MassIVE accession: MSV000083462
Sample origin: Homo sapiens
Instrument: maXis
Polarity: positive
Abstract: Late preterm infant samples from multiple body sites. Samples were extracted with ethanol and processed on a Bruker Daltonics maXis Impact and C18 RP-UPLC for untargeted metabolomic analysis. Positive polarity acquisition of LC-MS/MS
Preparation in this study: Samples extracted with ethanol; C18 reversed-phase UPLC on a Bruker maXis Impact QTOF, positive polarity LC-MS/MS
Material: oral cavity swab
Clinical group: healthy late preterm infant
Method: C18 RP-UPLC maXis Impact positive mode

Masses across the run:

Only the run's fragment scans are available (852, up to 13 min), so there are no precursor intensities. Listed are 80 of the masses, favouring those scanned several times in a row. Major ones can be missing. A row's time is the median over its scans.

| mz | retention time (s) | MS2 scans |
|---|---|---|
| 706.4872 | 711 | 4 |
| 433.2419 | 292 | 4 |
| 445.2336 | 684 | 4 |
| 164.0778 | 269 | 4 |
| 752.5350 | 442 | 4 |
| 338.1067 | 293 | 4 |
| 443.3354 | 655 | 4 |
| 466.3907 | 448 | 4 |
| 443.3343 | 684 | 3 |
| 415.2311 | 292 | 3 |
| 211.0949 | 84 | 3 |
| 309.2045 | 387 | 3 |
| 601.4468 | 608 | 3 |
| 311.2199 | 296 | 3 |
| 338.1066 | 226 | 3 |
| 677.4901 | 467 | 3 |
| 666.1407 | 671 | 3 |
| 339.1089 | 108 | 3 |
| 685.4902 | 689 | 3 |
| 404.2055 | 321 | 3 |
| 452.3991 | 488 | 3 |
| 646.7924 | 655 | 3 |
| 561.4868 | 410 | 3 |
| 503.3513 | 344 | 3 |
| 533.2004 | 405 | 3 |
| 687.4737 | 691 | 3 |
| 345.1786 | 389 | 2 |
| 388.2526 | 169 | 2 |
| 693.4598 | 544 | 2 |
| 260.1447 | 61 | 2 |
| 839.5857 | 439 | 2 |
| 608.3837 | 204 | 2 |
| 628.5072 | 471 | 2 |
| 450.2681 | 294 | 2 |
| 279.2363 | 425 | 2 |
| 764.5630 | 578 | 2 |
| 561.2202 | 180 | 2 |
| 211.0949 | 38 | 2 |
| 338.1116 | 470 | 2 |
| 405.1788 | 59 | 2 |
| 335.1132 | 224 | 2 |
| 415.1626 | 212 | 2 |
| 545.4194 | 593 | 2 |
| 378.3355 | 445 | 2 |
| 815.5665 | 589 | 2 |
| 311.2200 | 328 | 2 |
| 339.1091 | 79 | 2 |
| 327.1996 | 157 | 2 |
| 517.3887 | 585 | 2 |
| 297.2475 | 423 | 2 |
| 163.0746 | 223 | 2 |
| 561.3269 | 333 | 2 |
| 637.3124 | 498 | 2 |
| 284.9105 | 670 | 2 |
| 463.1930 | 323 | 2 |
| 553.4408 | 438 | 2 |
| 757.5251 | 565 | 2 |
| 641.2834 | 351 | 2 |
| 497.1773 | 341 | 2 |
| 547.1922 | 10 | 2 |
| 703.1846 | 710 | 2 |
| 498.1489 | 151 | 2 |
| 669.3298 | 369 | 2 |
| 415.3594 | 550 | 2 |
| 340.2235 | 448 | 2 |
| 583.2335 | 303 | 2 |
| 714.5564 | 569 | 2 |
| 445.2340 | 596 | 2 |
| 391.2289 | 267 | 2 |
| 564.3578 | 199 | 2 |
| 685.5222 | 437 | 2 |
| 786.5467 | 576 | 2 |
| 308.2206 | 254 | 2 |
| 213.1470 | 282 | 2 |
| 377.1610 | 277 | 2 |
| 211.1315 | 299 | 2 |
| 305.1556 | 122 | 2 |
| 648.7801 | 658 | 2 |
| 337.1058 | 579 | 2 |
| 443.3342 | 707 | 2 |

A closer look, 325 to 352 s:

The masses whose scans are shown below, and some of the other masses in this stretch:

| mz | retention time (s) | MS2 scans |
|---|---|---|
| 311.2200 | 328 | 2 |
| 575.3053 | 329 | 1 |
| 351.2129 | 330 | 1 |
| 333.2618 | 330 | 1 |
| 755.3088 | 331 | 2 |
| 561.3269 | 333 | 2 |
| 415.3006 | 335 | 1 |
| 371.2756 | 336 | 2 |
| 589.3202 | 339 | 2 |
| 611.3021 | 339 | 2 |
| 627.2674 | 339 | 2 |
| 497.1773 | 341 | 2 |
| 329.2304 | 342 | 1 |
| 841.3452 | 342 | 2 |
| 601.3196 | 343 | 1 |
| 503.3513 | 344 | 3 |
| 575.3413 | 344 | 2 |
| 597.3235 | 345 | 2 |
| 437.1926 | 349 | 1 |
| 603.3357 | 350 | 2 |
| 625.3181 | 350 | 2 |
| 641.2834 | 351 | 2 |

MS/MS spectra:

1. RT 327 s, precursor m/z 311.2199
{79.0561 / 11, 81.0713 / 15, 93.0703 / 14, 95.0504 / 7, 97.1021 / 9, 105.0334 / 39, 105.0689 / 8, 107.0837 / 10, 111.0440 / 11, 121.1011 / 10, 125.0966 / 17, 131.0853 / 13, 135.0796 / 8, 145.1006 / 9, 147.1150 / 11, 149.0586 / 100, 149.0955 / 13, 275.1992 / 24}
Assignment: Ion formula C18H31O4+; adduct and structure open. This scan alone may not settle the call.
Peak formulas, by exact mass: 93.0703 C7H9+; 105.0334 C7H5O+; 105.0689 C8H9+; 111.0440 C6H7O2+; 121.1011 C9H13+ (C9H18O4 lost); 125.0966 C8H13O+ (C10H18O3 lost); 131.0853 C10H11+; 135.0796 C9H11O+ (C9H20O3 lost); 145.1006 C11H13+; 149.0586 C9H9O2+; 149.0955 C10H13O+ (C8H18O3 lost); 275.1992 C18H27O2+ (2 H2O lost)

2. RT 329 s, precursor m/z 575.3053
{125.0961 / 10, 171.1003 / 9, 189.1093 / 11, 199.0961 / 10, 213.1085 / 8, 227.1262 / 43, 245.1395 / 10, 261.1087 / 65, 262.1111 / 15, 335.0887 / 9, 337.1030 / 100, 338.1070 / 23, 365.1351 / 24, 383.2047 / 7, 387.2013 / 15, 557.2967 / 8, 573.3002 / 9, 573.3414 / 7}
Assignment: Tentative composition C28H47O12+. This scan alone may not settle the call. Much of the strong signal is not assigned to this ion.

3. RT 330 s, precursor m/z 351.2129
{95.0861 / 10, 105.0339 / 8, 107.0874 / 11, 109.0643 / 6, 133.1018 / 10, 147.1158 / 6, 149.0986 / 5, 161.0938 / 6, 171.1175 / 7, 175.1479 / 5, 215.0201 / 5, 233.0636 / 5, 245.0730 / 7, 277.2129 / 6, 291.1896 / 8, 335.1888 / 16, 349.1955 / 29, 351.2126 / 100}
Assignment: Losses from the precursor: C2H2O3 to 277.2129. By mass alone: 147.1158 C11H15+, 133.1018 C10H13+, 95.0861 C7H11+.

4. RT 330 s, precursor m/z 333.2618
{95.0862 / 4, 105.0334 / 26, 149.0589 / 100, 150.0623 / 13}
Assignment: Ion formula C18H37O5+; adduct and structure open. This scan alone may not settle the call.

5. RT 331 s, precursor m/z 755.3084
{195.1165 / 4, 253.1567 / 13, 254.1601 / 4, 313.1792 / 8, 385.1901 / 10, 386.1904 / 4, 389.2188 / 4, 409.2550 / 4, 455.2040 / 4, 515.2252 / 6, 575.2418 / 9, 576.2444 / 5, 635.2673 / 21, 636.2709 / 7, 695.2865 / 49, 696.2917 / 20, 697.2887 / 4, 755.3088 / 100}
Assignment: Tentative composition C34H52NaO17+.
Peak formulas, by exact mass: 195.1165 C15H15+; 313.1792 C20H25O3+; 455.2040 C24H32NaO7+; 515.2252 C26H36NaO9+; 575.2418 C28H40NaO11+ (C6H12O6 lost); 695.2865 C32H48NaO15+ (C2H4O2 lost); 755.3088 precursor

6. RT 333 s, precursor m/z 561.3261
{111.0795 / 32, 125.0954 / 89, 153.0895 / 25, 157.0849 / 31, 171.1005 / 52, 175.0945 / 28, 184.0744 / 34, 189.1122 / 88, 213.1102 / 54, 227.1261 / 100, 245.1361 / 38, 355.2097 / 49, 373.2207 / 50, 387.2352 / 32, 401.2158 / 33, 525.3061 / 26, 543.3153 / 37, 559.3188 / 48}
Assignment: Losses from the precursor: H2O to 543.3153, 2 H2O to 525.3061. Tentative formulas, best first: C29H45N4O7+ 0.13.

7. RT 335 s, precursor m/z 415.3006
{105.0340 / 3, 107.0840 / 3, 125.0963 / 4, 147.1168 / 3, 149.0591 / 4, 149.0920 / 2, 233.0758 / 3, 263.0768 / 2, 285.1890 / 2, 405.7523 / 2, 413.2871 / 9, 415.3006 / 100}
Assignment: By mass alone: 147.1168 C11H15+, 125.0963 C8H13O+.

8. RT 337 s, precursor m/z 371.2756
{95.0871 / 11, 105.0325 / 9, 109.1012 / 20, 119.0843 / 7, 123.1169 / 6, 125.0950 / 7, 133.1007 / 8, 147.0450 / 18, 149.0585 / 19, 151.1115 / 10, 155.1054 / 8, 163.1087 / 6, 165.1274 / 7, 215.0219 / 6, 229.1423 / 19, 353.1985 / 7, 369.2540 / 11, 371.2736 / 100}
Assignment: By mass alone: 165.1274 C11H17O+, 133.1007 C10H13+, 123.1169 C9H15+, 109.1012 C8H13+.

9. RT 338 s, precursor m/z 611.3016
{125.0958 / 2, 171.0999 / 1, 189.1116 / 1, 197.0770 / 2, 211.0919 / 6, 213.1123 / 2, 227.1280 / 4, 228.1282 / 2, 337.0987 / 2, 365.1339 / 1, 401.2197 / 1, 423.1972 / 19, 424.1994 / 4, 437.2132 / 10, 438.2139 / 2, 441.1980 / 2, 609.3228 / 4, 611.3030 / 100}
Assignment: Tentative composition C29H48NaO12+.
Peak formulas, by exact mass: 125.0958 C8H13O+; 189.1116 C9H17O4+; 197.0770 C8H14NaO4+; 213.1123 C11H17O4+; 227.1280 C12H19O4+; 423.1972 C20H32NaO8+ (C9H16O4 lost); 441.1980 C18H33O12+ (C11H15Na lost); 611.3030 precursor

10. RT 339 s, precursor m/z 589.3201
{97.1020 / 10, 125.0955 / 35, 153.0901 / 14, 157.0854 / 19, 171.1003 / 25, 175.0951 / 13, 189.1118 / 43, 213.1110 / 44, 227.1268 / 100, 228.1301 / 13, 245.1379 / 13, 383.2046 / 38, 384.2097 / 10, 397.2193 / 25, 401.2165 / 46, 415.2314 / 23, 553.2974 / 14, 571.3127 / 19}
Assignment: Tentative composition C29H49O12+.
Peak formulas, by exact mass: 125.0955 C8H13O+; 153.0901 C9H13O2+; 157.0854 C8H13O3+; 171.1003 C9H15O3+; 175.0951 C8H15O4+; 189.1118 C9H17O4+; 213.1110 C11H17O4+; 227.1268 C12H19O4+; 245.1379 C12H21O5+; 383.2046 C20H31O7+; 397.2193 C21H33O7+ (C8H16O5 lost); 401.2165 C20H33O8+ (C9H16O4 lost); 415.2314 C21H35O8+ (C8H14O4 lost); 553.2974 C29H45O10+ (2 H2O lost); 571.3127 C29H47O11+ (H2O lost)

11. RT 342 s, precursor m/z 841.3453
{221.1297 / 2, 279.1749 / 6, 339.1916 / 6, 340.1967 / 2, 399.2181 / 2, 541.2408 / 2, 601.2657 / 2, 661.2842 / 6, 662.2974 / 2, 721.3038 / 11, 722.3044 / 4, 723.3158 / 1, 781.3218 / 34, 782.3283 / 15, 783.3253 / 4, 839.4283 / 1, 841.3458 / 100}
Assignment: Losses from the precursor: C2H4O2 to 781.3218, C6H12O6 to 661.2842.

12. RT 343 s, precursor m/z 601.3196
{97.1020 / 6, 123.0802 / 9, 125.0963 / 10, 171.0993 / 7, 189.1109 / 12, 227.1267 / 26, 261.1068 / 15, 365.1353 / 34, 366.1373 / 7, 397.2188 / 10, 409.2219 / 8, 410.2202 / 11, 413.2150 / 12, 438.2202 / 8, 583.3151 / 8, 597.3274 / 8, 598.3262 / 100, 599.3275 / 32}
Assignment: Ion formula C30H49O12+; adduct and structure open. This scan alone may not settle the call. Much of the strong signal is not assigned to this ion.

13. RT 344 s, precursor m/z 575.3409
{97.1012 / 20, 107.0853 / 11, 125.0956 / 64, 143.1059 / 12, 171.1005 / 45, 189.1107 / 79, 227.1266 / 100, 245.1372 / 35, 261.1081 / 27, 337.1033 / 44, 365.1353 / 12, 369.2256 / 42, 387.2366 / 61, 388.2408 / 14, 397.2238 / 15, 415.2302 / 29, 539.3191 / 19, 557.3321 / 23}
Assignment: Tentative composition C29H51O11+.
Peak formulas, by exact mass: 97.1012 C7H13+; 107.0853 C8H11+; 125.0956 C8H13O+; 143.1059 C8H15O2+; 171.1005 C9H15O3+; 189.1107 C9H17O4+; 227.1266 C12H19O4+; 245.1372 C12H21O5+; 369.2256 C20H33O6+; 387.2366 C20H35O7+ (C9H16O4 lost); 415.2302 C21H35O8+ (C8H16O3 lost); 539.3191 C29H47O9+ (2 H2O lost); 557.3321 C29H49O10+ (H2O lost)

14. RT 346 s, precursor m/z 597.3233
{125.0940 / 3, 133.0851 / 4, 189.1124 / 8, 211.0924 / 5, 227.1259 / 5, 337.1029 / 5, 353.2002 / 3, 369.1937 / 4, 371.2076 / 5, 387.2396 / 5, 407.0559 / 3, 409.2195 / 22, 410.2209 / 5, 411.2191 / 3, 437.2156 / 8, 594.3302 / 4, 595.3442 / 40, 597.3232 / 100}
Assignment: Ion formula C29H50NaO11+; adduct and structure open.

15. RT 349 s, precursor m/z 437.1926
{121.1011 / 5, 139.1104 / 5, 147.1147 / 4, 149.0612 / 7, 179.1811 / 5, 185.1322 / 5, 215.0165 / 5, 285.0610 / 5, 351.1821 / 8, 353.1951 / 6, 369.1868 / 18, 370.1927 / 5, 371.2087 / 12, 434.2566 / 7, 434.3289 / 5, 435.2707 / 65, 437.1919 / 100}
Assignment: Tentative composition C24H30NaO6+. This scan alone may not settle the call.

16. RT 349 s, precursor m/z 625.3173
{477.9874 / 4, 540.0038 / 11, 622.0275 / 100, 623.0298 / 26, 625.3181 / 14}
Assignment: Tentative composition C30H50NaO12+. This scan alone may not settle the call. Much of the strong signal is not assigned to this ion.

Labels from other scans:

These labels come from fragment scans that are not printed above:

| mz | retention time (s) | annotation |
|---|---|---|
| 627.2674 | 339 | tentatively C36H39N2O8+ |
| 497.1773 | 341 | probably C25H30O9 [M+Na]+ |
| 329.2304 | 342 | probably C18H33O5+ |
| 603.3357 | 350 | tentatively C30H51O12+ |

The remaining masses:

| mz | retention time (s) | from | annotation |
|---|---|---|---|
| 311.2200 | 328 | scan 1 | probably C18H31O4+ |
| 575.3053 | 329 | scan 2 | tentatively C28H47O12+ (the spectrum may be mixed) |
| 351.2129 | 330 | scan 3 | no label |
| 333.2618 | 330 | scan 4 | probably C18H37O5+ |
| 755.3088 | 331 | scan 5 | tentatively C34H52NaO17+ |
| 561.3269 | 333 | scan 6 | no label |
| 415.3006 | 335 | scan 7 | no label |
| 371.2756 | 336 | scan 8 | no label |
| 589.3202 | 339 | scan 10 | tentatively C29H49O12+ |
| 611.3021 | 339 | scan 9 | tentatively C29H48NaO12+ |
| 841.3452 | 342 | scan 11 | no label |
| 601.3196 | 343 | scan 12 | probably C30H49O12+ (the spectrum may be mixed) |
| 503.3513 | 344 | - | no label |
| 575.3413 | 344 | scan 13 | tentatively C29H51O11+ |
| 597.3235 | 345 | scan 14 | probably C29H50NaO11+ |
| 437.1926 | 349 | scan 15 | tentatively C24H30NaO6+ |
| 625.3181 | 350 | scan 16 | tentatively C30H50NaO12+ (the spectrum may be mixed) |
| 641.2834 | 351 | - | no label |